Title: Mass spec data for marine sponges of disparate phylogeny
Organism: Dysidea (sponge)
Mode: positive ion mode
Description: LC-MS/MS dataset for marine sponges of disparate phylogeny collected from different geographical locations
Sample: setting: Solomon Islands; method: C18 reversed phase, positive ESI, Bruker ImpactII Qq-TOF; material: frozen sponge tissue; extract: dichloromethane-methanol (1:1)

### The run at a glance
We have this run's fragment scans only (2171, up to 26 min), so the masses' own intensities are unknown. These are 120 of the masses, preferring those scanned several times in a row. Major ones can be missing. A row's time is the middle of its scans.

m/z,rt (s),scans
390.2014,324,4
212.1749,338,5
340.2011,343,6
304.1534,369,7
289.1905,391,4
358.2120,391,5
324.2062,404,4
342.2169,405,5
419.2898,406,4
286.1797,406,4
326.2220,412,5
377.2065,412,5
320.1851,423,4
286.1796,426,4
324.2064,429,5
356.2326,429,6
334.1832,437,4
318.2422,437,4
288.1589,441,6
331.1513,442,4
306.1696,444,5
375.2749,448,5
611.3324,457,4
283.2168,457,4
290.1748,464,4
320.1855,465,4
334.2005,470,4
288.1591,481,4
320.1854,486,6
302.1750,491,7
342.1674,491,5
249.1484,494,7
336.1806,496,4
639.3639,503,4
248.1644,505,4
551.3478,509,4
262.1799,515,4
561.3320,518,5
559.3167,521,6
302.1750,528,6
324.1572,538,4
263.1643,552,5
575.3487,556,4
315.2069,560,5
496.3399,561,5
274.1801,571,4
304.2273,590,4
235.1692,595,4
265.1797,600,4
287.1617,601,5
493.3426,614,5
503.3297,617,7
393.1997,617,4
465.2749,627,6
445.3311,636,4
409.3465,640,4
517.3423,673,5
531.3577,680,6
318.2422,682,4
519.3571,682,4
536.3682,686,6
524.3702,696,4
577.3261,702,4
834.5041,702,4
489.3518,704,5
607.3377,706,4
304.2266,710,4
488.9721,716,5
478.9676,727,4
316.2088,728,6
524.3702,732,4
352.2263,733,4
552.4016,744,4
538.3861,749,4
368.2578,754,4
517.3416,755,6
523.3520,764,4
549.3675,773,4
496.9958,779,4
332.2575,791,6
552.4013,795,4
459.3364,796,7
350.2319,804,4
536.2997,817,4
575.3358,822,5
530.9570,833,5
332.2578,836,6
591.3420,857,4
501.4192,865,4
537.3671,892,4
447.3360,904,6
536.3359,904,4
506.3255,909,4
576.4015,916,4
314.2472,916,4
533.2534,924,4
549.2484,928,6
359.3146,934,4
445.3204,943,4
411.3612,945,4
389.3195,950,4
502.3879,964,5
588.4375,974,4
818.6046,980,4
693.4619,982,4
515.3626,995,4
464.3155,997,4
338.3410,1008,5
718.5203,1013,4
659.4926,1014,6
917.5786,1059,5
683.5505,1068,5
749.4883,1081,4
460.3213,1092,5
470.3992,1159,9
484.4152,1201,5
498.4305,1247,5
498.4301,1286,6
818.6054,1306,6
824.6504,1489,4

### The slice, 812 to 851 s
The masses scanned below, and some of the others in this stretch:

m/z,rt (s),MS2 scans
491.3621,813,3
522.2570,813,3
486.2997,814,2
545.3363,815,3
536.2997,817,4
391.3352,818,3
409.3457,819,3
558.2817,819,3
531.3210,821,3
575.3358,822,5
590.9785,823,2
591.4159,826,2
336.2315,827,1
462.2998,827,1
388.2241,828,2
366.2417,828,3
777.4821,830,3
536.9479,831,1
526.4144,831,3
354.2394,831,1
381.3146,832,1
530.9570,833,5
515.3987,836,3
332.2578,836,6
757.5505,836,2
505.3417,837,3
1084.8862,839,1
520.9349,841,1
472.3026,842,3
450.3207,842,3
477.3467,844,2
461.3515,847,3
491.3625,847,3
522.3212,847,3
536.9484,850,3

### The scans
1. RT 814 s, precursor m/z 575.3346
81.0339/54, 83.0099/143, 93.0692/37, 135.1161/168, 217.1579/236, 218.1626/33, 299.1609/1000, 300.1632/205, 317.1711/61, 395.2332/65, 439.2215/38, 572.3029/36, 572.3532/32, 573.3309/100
Composition C34H48NaO6+; not identified further. Confidence 0.97.
Peaks: 81.0339 C5H5O+; 83.0099 C2H4NaO2+; 217.1579 C15H21O+; 299.1609 C17H24NaO3+; 317.1711 C17H26NaO4+; 395.2332 C27H32NaO+ (loss of C7H16O5)

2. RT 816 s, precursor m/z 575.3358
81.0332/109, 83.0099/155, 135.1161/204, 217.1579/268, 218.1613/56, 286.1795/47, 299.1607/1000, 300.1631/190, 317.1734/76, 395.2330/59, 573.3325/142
Composition C34H48NaO6+; not identified further. Confidence 0.97.
Peaks: 81.0332 C5H5O+; 83.0099 C2H4NaO2+; 217.1579 C15H21O+; 299.1607 C17H24NaO3+; 395.2330 C27H32NaO+ (loss of C7H16O5)

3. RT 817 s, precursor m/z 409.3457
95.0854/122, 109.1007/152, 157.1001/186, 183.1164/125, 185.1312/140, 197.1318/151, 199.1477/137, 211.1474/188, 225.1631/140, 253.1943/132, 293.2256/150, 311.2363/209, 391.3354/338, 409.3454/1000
Tentative composition C29H45O+. Confidence 0.81.
Peaks: 95.0854 C7H11+; 109.1007 C8H13+; 183.1164 C14H15+; 197.1318 C15H17+; 199.1477 C15H19+; 211.1474 C16H19+ (loss of C13H26O); 225.1631 C17H21+ (loss of C12H24O); 253.1943 C19H25+ (loss of C10H20O); 293.2256 C22H29+ (loss of C7H16O); 311.2363 C22H31O+ (loss of C7H14); 391.3354 C29H43+ (loss of H2O); 409.3454 precursor

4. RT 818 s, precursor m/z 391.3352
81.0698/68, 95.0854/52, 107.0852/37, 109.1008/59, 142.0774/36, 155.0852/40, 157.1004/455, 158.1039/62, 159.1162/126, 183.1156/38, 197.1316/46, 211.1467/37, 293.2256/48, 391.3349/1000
Tentative composition C29H43+. This ion alone may not settle the call. Confidence 0.79.
Peaks: 81.0698 C6H9+; 95.0854 C7H11+; 107.0852 C8H11+; 109.1008 C8H13+; 155.0852 C12H11+; 157.1004 C12H13+; 159.1162 C12H15+; 197.1316 C15H17+ (loss of C14H26); 293.2256 C22H29+ (loss of C7H14); 391.3349 precursor

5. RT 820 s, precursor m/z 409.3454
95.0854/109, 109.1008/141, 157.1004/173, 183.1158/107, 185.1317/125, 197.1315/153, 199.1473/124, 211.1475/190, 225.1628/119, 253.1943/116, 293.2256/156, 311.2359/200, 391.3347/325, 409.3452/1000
Tentative composition C29H45O+. Confidence 0.81.
Peaks: 95.0854 C7H11+; 109.1008 C8H13+; 157.1004 C12H13+; 185.1317 C14H17+; 197.1315 C15H17+; 199.1473 C15H19+; 211.1475 C16H19+ (loss of C13H26O); 225.1628 C17H21+ (loss of C12H24O); 253.1943 C19H25+ (loss of C10H20O); 293.2256 C22H29+ (loss of C7H16O); 311.2359 C22H31O+ (loss of C7H14); 391.3347 C29H43+ (loss of H2O); 409.3452 precursor

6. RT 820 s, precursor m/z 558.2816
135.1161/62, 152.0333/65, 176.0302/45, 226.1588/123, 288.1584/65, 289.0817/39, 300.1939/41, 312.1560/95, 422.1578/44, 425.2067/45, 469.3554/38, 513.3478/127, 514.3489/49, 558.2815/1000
Tentative composition C32H41NNaO6+. This ion alone may not settle the call. Confidence 0.77.
Peaks: 152.0333 C7H6NO3+; 226.1588 C16H20N+; 288.1584 C17H22NO3+; 300.1939 C17H27NNaO2+; 312.1560 C17H23NNaO3+; 422.1578 C22H25NNaO6+ (loss of C10H16); 558.2815 precursor

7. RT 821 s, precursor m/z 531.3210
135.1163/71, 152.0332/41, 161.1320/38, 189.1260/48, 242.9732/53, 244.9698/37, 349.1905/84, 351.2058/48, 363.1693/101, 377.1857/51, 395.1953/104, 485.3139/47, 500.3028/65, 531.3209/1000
Small ions: 161.1320 C12H17+.

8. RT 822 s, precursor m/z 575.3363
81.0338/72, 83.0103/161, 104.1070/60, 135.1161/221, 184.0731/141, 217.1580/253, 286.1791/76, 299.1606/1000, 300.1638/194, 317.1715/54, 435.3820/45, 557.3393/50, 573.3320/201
Composition C34H48NaO6+; not identified further. Confidence 0.97.
Peaks: 81.0338 C5H5O+; 83.0103 C2H4NaO2+; 217.1580 C15H21O+; 299.1606 C17H24NaO3+; 317.1715 C17H26NaO4+

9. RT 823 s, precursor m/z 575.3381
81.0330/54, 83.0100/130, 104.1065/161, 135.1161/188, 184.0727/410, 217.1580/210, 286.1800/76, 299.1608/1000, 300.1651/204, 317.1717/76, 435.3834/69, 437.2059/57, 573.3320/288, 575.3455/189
Small ions: 104.1065 C5H14NO+.

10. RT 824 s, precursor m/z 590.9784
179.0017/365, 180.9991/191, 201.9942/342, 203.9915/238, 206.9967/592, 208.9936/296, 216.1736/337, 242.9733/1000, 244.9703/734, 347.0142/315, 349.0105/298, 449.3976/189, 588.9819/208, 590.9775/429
Unknown.

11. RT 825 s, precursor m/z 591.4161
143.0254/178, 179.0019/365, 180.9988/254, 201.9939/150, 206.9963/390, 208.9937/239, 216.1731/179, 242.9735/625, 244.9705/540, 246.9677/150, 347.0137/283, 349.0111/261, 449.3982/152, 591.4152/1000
Unknown.

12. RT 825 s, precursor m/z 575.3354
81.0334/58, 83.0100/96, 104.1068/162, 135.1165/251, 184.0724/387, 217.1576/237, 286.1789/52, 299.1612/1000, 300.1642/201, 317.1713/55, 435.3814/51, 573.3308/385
Small ions: 104.1068 C5H14NO+, 81.0334 C5H5O+.

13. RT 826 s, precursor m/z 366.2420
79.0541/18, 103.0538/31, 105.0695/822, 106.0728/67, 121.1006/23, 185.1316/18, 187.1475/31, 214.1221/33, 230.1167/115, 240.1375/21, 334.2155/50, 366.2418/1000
Composition C24H32NO2+; not identified further. Confidence 0.98.
Peaks: 105.0695 C8H9+; 214.1221 C14H16NO+ (loss of C10H16O); 230.1167 C14H16NO2+ (loss of C10H16); 334.2155 C23H28NO+ (loss of CH4O); 366.2418 precursor

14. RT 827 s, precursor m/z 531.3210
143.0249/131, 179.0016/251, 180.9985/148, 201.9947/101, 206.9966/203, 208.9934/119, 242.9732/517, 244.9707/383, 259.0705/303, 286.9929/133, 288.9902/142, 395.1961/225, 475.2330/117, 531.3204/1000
Not annotated.

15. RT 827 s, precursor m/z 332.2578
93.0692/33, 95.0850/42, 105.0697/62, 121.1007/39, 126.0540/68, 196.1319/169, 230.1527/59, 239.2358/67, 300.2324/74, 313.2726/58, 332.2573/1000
Tentative composition C21H34NO2+.

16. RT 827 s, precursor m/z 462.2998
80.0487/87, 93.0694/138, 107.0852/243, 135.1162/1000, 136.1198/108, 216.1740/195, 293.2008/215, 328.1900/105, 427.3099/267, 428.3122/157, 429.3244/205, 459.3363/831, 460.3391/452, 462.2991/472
Precursor loses H2S to 428.3122. Small ions: 107.0852 C8H11+, 93.0694 C7H9+.

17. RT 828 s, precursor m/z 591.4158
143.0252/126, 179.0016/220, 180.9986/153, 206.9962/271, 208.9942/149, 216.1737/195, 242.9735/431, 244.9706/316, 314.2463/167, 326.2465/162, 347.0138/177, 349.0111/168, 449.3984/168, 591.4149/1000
No annotation.

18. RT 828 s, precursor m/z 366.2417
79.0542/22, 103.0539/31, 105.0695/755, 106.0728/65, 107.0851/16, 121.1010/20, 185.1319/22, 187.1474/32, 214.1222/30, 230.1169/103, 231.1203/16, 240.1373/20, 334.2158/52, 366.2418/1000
Composition C24H32NO2+; not identified further. Confidence 0.98.
Peaks: 103.0539 C8H7+; 105.0695 C8H9+; 187.1474 C14H19+ (loss of C10H13NO2); 214.1222 C14H16NO+ (loss of C10H16O); 230.1169 C14H16NO2+ (loss of C10H16); 334.2158 C23H28NO+ (loss of CH4O); 366.2418 precursor

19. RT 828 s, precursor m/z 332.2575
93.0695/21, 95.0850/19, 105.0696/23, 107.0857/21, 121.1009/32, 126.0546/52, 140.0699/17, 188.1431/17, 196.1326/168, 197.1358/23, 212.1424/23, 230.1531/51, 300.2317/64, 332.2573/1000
Likely formula C21H33NO2 ([M+H]+, ion C21H34NO2+). Confidence 0.88.
Peaks: 93.0695 C7H9+; 95.0850 C7H11+; 105.0696 C8H9+; 107.0857 C8H11+; 126.0546 C6H8NO2+; 140.0699 C7H10NO2+ (loss of C14H24); 188.1431 C13H18N+ (loss of C8H16O2); 196.1326 C11H18NO2+ (loss of C10H16); 230.1531 C15H20NO+ (loss of C6H14O); 300.2317 C20H30NO+ (loss of CH4O); 332.2573 precursor

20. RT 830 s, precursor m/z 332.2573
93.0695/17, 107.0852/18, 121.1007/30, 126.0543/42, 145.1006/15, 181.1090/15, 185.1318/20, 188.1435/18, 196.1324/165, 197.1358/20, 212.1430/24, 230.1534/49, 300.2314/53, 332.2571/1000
Likely formula C21H33NO2 ([M+H]+, ion C21H34NO2+). Confidence 0.88.
Peaks: 93.0695 C7H9+; 107.0852 C8H11+; 126.0543 C6H8NO2+; 145.1006 C11H13+ (loss of C10H21NO2); 185.1318 C14H17+ (loss of C7H17NO2); 188.1435 C13H18N+ (loss of C8H16O2); 196.1324 C11H18NO2+ (loss of C10H16); 230.1534 C15H20NO+ (loss of C6H14O); 300.2314 C20H30NO+ (loss of CH4O); 332.2571 precursor

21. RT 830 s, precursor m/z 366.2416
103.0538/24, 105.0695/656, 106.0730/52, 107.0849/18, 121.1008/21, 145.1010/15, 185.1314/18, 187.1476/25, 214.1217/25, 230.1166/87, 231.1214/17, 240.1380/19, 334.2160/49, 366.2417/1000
Composition C24H32NO2+; not identified further. Confidence 0.98.
Peaks: 105.0695 C8H9+; 230.1166 C14H16NO2+ (loss of C10H16); 334.2160 C23H28NO+ (loss of CH4O); 366.2417 precursor

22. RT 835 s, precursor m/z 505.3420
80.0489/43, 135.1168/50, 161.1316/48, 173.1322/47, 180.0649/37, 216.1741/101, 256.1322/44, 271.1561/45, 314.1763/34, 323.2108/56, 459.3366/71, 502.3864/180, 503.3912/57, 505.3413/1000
Precursor loses CH2O2 to 459.3366. Small ions: 173.1322 C13H17+, 80.0489 C5H6N+.

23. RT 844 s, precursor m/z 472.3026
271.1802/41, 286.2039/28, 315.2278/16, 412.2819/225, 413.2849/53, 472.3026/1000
Likely formula C26H43NO5 ([M+Na]+, ion C26H43NNaO5+). A better scan would help confirm this. Confidence 0.89.
Peaks: 412.2819 C24H39NNaO3+ (loss of C2H4O2); 472.3026 precursor

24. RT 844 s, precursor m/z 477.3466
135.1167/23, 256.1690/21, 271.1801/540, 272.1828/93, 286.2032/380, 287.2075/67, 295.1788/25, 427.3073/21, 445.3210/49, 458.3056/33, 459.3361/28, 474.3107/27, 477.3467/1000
Tentative composition C31H45N2O2+. Confidence 0.51.
Peaks: 271.1801 C17H23N2O+; 286.2032 C18H26N2O+•; 445.3210 C30H41N2O+ (loss of CH4O); 459.3361 C31H43N2O+ (loss of H2O); 477.3467 precursor

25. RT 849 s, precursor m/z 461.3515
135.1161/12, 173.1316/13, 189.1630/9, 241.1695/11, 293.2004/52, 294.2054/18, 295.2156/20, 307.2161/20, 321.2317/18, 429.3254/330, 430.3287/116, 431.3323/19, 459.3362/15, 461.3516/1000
Tentative composition C31H45N2O+. Confidence 0.90.
Peaks: 293.2004 C20H25N2+ (loss of C11H20O); 295.2156 C20H27N2+ (loss of C11H18O); 307.2161 C21H27N2+ (loss of C10H18O); 321.2317 C22H29N2+ (loss of C9H16O); 429.3254 C30H41N2+ (loss of CH4O); 461.3516 precursor

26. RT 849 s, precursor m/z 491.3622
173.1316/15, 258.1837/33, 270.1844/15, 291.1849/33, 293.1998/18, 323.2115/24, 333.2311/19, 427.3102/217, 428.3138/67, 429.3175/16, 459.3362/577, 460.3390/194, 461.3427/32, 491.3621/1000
Tentative composition C32H47N2O2+. Confidence 0.53.
Peaks: 291.1849 C20H23N2+; 323.2115 C21H27N2O+ (loss of C11H20O); 427.3102 C30H39N2+; 459.3362 C31H43N2O+ (loss of CH4O); 491.3621 precursor

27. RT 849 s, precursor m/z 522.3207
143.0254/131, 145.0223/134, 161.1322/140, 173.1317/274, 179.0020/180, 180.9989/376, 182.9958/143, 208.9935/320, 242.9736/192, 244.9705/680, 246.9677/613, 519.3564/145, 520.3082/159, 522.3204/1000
Small ions: 161.1322 C12H17+.

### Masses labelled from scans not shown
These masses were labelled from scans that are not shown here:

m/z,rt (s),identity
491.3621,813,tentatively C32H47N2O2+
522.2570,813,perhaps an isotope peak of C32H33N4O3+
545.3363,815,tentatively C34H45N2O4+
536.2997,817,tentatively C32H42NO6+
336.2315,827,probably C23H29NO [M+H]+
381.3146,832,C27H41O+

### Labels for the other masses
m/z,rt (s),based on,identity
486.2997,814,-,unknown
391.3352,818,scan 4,tentatively C29H43+
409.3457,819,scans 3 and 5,tentatively C29H45O+
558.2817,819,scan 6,tentatively C32H41NNaO6+
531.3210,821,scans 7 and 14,unknown
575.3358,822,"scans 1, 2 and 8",C34H48NaO6+
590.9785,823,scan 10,unknown
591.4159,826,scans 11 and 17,unknown
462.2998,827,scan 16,unknown
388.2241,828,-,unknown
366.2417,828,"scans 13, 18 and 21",C24H32NO2+
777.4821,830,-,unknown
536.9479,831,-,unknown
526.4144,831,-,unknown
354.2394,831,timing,probably [M+Na]+ of the molecule that gives 332.2578 (C21H33NO2)
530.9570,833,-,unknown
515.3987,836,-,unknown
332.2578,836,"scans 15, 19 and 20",probably C21H33NO2 [M+H]+
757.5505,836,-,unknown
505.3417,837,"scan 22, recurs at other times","unknown (perhaps background, or a peak's tail)"
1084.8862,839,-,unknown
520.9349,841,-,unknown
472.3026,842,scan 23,probably C26H43NO5 [M+Na]+
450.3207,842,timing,probably [M+H]+ of the molecule that gives 472.3026 (C26H43NO5)
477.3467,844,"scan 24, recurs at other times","tentatively C31H45N2O2+ (perhaps background, or a peak's tail)"
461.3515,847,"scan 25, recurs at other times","tentatively C31H45N2O+ (perhaps background, or a peak's tail)"
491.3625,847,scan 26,tentatively C32H47N2O2+
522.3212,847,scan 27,unknown
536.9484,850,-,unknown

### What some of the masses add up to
- At 836 s, 2 masses probably come from one molecule, C21H33NO2: 332.2578 [M+H]+ and 354.2394 [M+Na]+.
- At 842 s, 2 masses probably come from one molecule, C26H43NO5: 472.3026 [M+Na]+ and 450.3207 [M+H]+.